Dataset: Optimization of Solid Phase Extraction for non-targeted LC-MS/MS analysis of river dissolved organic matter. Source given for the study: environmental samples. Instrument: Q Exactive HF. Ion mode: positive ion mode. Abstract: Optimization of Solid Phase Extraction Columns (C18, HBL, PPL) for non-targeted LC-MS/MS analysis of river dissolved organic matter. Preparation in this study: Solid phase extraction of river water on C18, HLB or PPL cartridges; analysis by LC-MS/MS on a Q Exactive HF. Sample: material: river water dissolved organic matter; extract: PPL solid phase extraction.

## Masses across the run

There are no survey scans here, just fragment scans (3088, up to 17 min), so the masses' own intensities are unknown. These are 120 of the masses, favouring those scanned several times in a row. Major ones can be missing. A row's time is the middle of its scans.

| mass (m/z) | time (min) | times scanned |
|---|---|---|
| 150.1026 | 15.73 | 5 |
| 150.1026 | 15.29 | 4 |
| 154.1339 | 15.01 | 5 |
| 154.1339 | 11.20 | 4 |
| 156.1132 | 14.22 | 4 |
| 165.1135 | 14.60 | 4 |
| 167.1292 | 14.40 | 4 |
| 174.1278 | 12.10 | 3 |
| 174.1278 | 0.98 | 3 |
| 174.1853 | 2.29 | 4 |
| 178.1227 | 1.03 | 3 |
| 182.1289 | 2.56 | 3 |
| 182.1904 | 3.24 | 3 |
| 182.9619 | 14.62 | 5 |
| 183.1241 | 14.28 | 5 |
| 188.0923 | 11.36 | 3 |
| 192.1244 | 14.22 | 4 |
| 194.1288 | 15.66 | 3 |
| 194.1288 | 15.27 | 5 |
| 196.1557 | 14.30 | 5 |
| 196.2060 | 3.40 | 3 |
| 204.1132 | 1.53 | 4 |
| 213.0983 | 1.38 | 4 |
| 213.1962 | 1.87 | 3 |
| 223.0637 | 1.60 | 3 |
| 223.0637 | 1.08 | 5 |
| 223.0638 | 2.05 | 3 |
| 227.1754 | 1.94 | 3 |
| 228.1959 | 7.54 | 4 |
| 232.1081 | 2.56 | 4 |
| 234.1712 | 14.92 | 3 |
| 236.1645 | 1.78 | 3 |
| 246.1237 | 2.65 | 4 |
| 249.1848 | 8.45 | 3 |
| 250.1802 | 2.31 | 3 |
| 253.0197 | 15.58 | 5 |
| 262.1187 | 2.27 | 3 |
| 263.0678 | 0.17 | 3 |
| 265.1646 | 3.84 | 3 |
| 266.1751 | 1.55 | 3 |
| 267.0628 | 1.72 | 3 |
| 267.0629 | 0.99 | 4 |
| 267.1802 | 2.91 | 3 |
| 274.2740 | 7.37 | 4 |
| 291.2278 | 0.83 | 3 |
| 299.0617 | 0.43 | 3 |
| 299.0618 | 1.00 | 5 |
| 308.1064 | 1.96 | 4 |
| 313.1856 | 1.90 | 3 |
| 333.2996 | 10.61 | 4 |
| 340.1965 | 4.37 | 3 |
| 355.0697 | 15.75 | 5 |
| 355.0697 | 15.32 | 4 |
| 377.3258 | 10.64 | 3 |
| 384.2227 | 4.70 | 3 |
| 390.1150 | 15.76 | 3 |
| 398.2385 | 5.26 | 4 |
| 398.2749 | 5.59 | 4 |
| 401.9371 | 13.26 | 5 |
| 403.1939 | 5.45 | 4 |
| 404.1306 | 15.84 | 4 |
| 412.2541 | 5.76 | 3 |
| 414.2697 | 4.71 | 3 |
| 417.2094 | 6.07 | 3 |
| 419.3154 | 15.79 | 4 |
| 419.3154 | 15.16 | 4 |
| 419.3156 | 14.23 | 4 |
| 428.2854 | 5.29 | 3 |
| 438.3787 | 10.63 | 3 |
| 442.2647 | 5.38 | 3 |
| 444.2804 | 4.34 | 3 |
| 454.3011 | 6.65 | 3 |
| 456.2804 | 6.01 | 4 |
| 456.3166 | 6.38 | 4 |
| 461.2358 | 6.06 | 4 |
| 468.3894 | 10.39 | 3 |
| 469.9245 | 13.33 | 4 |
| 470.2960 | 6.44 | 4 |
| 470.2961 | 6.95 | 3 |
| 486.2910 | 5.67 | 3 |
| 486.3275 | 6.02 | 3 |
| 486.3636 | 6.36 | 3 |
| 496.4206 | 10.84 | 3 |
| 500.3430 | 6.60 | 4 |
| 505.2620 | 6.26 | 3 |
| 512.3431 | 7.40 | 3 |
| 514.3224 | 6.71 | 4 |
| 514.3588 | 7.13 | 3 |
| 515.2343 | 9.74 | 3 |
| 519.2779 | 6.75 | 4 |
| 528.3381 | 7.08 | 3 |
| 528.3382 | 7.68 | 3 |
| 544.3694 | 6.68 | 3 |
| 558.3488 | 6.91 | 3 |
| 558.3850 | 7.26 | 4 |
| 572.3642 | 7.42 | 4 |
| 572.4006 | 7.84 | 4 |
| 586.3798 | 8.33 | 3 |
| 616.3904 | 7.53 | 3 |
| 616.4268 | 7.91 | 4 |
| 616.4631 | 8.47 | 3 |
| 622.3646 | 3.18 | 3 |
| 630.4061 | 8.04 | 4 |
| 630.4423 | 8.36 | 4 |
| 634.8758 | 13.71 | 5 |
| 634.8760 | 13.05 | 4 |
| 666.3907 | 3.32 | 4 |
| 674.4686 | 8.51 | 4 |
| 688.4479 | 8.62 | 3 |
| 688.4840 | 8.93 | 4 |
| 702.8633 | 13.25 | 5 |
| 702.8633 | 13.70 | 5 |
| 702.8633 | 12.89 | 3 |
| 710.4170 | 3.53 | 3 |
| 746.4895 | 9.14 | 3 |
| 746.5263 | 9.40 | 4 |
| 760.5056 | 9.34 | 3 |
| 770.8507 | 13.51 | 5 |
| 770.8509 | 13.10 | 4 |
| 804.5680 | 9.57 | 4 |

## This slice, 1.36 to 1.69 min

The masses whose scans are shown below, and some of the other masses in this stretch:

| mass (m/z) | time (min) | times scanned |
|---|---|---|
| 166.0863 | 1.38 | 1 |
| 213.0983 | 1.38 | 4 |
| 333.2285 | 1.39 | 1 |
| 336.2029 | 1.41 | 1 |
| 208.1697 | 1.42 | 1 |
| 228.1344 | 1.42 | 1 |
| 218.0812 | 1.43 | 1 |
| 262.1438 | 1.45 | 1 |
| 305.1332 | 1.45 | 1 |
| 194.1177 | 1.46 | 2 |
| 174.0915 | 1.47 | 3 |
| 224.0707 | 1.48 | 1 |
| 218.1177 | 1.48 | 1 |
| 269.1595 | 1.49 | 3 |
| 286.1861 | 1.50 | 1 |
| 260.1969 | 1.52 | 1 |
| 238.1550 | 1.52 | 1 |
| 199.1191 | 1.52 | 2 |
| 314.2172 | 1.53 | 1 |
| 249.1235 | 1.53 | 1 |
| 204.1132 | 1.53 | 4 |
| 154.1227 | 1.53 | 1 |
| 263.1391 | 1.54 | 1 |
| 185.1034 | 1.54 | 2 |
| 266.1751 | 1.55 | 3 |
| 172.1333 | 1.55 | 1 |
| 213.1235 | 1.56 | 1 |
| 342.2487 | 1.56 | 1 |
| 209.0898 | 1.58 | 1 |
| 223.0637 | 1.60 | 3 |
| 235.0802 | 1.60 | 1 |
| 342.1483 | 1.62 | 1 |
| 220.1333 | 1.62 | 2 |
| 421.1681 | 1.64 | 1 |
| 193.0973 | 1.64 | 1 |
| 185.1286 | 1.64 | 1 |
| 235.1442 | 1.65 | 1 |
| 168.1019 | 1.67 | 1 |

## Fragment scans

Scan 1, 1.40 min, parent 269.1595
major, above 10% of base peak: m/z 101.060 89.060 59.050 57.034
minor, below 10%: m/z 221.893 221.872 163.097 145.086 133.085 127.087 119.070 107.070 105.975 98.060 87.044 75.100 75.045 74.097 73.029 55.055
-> Ion C11H25O7+, likely [M+H]+ of C11H24O7; structure open.
Peak assignments:
  57.034 C3H5O+
  59.050 C3H7O+
  89.060 C4H9O2+ (loss of C7H16O5)
  101.060 C5H9O2+
  145.086 C7H13O3+
  163.097 C7H15O4+ (loss of C4H10O3)
Candidates for C11H24O7 [M+H]+, with the chance of each:
  0.21 1,3-bis[2-(2-hydroxyethoxy)ethoxy]propan-2-ol, OCCOCCOCC(O)COCCOCCO
  0.09 2-[2-[2,3-bis(2-hydroxyethoxy)propoxy]ethoxy]ethanol, OCCOCCOCC(COCCO)OCCO
  0.07 2-[2-[1,3-bis(2-hydroxyethoxy)propan-2-yloxy]ethoxy]ethanol, OCCOCCOC(COCCO)COCCO
  0.03 OCCOCCOCC(CO)OCCOCCO (in silico)
  0.60 not listed

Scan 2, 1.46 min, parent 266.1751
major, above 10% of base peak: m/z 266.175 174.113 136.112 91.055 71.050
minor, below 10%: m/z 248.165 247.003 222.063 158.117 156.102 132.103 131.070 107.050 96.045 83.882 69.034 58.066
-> Ion formula C15H24NO3+; adduct and structure open.
Peak assignments:
  58.066 C3H8N+
  71.050 C4H7O+ (loss of C11H17NO2)
  91.055 C7H7+ (loss of C8H17NO3)
  96.045 C5H6NO+ (loss of C10H18O2)
  107.050 C7H7O+ (loss of C8H17NO2)
  131.070 C6H11O3+ (loss of C9H13N)
  136.112 C9H14N+ (loss of C6H10O3)
  156.102 C8H14NO2+ (loss of C7H10O)
  174.113 C8H16NO3+ (loss of C7H8)
  266.175 precursor

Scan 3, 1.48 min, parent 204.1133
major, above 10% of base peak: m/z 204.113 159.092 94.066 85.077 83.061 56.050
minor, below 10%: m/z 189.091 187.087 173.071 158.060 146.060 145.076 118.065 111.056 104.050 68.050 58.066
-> Neutral formula C11H13N3O ([M+H]+); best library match 4-Aminoantipyrine, SMILES Cc1c(N)c(=O)n(-c2ccccc2)n1C. Belongs to Organoheterocyclic compounds / Azoles.
Peak assignments:
  56.050 C3H6N+ (loss of C8H8N2O)
  58.066 C3H8N+ (loss of C8H6N2O)
  68.050 C4H6N+ (loss of C7H8N2O)
  83.061 C4H7N2+ (loss of C7H7NO)
  85.077 C4H9N2+ (loss of C7H5NO)
  94.066 C6H8N+ (loss of C5H6N2O)
  104.050 C7H6N+ (loss of C4H8N2O)
  111.056 C5H7N2O+ (loss of C6H7N)
  118.065 C8H8N+ (loss of C3H6N2O)
  145.076 C9H9N2+ (loss of C2H5NO)
  146.060 C9H8NO+ (loss of C2H6N2)
  158.060 C10H8NO+ (loss of CH6N2)
  159.092 C10H11N2+ (loss of CH3NO)
  173.071 C10H9N2O+ (loss of CH5N)
  187.087 C11H11N2O+ (loss of NH3)
  204.113 precursor

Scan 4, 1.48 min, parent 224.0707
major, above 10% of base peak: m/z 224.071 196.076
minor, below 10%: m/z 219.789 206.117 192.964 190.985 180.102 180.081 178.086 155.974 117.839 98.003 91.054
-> Tentative composition C14H10NO2+.

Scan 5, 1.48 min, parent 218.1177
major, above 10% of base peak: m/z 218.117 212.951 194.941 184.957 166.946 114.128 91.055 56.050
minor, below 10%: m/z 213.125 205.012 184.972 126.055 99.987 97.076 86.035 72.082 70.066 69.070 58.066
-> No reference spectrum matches. No formula scored well. Small ions: 126.055 C6H8NO2+, 97.076 C5H9N2+, 91.055 C7H7+, 58.066 C3H8N+. Often a marker: 91.055 (benzyl or tropylium); isomers are possible.

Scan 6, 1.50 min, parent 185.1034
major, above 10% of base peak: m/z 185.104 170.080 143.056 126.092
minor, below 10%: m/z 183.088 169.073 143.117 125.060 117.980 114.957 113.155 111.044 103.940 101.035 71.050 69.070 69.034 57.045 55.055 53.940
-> Ion formula C7H13N4O2+; adduct and structure open. May be an in-source fragment.
Peak assignments:
  57.045 C2H5N2+ (loss of C5H8N2O2)
  101.035 C3H5N2O2+ (loss of C4H8N2)
  143.056 C4H7N4O2+ (loss of C3H6)
  169.073 C6H9N4O2+ (loss of CH4)
  170.080 C6H10N4O2+•
  185.104 precursor

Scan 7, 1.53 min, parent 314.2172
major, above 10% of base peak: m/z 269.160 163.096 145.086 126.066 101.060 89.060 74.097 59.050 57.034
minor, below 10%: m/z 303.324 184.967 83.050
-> Tentative composition C13H32NO7+. The call may need more than this one scan.
Peak assignments:
  57.034 C3H5O+
  59.050 C3H7O+
  83.050 C5H7O+
  89.060 C4H9O2+
  101.060 C5H9O2+
  145.086 C7H13O3+
  163.096 C7H15O4+
  269.160 C11H25O7+ (loss of C2H7N)

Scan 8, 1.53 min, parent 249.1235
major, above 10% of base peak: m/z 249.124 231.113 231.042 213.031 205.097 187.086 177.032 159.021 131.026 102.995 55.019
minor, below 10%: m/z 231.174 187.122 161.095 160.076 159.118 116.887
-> Tentative composition C13H17N2O3+.
Peak assignments:
  55.019 C3H3O+ (loss of C10H14N2O2)
  160.076 C10H10NO+ (loss of C3H7NO2)
  187.086 C11H11N2O+ (loss of C2H6O2)
  205.097 C11H13N2O2+ (loss of C2H4O)
  231.113 C13H15N2O2+ (loss of H2O)
  249.124 precursor

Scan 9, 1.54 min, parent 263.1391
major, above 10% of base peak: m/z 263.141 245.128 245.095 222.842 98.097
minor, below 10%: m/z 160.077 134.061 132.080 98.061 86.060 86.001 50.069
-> Tentative composition C14H19N2O3+.
Peak assignments:
  86.060 C4H8NO+ (loss of C10H11NO2)
  98.061 C5H8NO+ (loss of C9H11NO2)
  98.097 C6H12N+ (loss of C8H7NO3)
  134.061 C8H8NO+ (loss of C6H11NO2)
  160.077 C10H10NO+ (loss of C4H9NO2)
  245.128 C14H17N2O2+ (loss of H2O)
  263.141 precursor
Candidates for C14H18N2O3 [M+H]+, with the chance of each:
  0.13 1-(4-nitrophenyl)-3-piperidin-1-ylpropan-1-one, O=C(CCN1CCCCC1)c1ccc([N+](=O)[O-])cc1
  0.04 N-(1,3-benzodioxol-4-yl)-2-piperidin-1-ylacetamide, O=C(CN1CCCCC1)Nc1cccc2c1OCO2
  0.83 not listed

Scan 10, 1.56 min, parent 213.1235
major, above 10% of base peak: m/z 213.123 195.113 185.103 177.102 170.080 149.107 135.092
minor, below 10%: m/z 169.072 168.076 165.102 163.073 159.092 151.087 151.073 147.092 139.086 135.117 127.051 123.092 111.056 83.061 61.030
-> Ion C10H17N2O3+, likely [M+H]+ of C10H16N2O3; structure open.

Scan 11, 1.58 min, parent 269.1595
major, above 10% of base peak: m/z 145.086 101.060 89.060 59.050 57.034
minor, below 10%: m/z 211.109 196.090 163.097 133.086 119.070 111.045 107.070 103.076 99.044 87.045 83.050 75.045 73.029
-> Ion C11H25O7+, likely [M+H]+ of C11H24O7; structure open.
Peak assignments:
  57.034 C3H5O+
  59.050 C3H7O+
  87.045 C4H7O2+
  89.060 C4H9O2+ (loss of C7H16O5)
  101.060 C5H9O2+
  145.086 C7H13O3+
Candidates for C11H24O7 [M+H]+, with the chance of each:
  0.21 1,3-bis[2-(2-hydroxyethoxy)ethoxy]propan-2-ol, OCCOCCOCC(O)COCCOCCO
  0.09 2-[2-[2,3-bis(2-hydroxyethoxy)propoxy]ethoxy]ethanol, OCCOCCOCC(COCCO)OCCO
  0.07 2-[2-[1,3-bis(2-hydroxyethoxy)propan-2-yloxy]ethoxy]ethanol, OCCOCCOC(COCCO)COCCO
  0.03 OCCOCCOCC(CO)OCCOCCO (in silico)
  0.60 not listed

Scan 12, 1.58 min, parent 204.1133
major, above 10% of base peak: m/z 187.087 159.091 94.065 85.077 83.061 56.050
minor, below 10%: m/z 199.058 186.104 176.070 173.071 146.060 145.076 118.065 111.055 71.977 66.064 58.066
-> [M+H]+, C11H13N3O, Cc1c(N)c(=O)n(-c2ccccc2)n1C, 4-Aminoantipyrine [level 2].
Peak assignments:
  56.050 C3H6N+ (loss of C8H8N2O)
  58.066 C3H8N+ (loss of C8H6N2O)
  83.061 C4H7N2+ (loss of C7H7NO)
  85.077 C4H9N2+ (loss of C7H5NO)
  94.065 C6H8N+ (loss of C5H6N2O)
  111.055 C5H7N2O+ (loss of C6H7N)
  118.065 C8H8N+ (loss of C3H6N2O)
  145.076 C9H9N2+ (loss of C2H5NO)
  146.060 C9H8NO+ (loss of C2H6N2)
  159.091 C10H11N2+ (loss of CH3NO)
  173.071 C10H9N2O+ (loss of CH5N)
  187.087 C11H11N2O+ (loss of NH3)

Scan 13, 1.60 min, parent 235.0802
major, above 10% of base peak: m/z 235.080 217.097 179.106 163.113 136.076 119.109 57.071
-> Ion formula C8H12N4NaO3+; adduct and structure open. This ion alone may not settle the call.

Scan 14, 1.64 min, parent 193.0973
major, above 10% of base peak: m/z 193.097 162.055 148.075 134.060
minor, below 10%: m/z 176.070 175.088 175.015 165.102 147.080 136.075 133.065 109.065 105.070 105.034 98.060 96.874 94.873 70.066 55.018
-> Ion C10H13N2O2+, likely [M+H]+ of C10H12N2O2; structure open.
Peak assignments:
  98.060 C5H8NO+ (loss of C5H5NO)
  105.034 C7H5O+ (loss of C3H8N2O)
  134.060 C8H8NO+ (loss of C2H5NO)
  148.075 C9H10NO+ (loss of CH3NO)
  162.055 C9H8NO2+ (loss of CH5N)
  193.097 precursor

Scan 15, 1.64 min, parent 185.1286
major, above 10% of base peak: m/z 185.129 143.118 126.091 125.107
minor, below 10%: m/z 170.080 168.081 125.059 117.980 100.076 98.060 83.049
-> Ion formula C9H17N2O2+; adduct and structure open.
Peak assignments:
  98.060 C5H8NO+ (loss of C4H9NO)
  100.076 C5H10NO+ (loss of C4H7NO)
  125.107 C7H13N2+ (loss of C2H4O2)
  126.091 C7H12NO+ (loss of C2H5NO)
  143.118 C7H15N2O+ (loss of C2H2O)
  185.129 precursor

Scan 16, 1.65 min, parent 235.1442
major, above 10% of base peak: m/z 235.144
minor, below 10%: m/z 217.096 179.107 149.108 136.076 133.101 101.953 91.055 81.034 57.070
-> Tentative composition C13H19N2O2+.
Peak assignments:
  57.070 C4H9+ (loss of C9H10N2O2)
  81.034 C5H5O+ (loss of C8H14N2O)
  91.055 C7H7+ (loss of C6H12N2O2)
  133.101 C10H13+ (loss of C3H6N2O2)
  136.076 C8H10NO+ (loss of C5H9NO)
  149.108 C9H13N2+ (loss of C4H6O2)
  179.107 C11H15O2+ (loss of C2H4N2)
  235.144 precursor

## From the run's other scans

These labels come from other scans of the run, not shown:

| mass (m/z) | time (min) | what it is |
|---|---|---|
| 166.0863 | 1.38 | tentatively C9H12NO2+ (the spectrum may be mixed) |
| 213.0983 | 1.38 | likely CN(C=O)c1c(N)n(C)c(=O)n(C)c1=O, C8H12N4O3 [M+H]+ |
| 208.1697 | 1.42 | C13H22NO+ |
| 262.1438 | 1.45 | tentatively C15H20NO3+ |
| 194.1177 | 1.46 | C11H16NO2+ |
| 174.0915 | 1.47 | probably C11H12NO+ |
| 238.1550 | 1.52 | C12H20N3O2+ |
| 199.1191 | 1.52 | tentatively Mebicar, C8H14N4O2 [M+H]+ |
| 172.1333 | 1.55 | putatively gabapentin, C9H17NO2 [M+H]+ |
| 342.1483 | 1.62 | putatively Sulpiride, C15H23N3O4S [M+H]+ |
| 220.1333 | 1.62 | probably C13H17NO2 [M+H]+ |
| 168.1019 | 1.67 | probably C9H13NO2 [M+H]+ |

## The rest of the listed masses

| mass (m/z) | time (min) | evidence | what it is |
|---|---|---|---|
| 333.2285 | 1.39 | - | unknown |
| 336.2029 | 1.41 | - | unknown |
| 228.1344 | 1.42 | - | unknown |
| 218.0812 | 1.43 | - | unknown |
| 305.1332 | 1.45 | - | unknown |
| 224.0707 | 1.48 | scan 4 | tentatively C14H10NO2+ |
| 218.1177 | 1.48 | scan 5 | unknown |
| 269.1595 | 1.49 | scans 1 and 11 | probably C11H24O7 [M+H]+ |
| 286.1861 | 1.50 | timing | probably [M+NH4]+ of the molecule that gives 269.1595 (C11H24O7) |
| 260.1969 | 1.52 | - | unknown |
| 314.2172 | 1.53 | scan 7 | tentatively C13H32NO7+ |
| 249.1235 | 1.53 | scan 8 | tentatively C13H17N2O3+ |
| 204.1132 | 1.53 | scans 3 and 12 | putatively 4-Aminoantipyrine, C11H13N3O [M+H]+ |
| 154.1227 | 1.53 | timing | probably [M+H-H2O]+ of the molecule that gives 172.1333 (putatively gabapentin) |
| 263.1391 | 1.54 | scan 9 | tentatively C14H19N2O3+ |
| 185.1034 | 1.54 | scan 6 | probably C7H13N4O2+ |
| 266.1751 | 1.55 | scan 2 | C15H24NO3+ |
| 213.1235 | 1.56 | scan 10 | probably C10H16N2O3 [M+H]+ |
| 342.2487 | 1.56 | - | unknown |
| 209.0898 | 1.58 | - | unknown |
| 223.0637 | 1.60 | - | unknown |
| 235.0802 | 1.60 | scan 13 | probably C8H12N4NaO3+ |
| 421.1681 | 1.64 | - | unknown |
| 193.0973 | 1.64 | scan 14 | probably C10H12N2O2 [M+H]+ |
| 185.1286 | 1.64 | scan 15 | C9H17N2O2+ |
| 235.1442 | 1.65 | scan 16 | tentatively C13H19N2O2+ |

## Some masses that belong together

- At 1.49 min, 2 masses probably come from one molecule, C11H24O7: 269.1595 [M+H]+ and 286.1861 [M+NH4]+.
- At 1.55 min, 2 masses probably come from one molecule, putatively gabapentin (C9H17NO2): 172.1333 [M+H]+ and 154.1227 [M+H-H2O]+.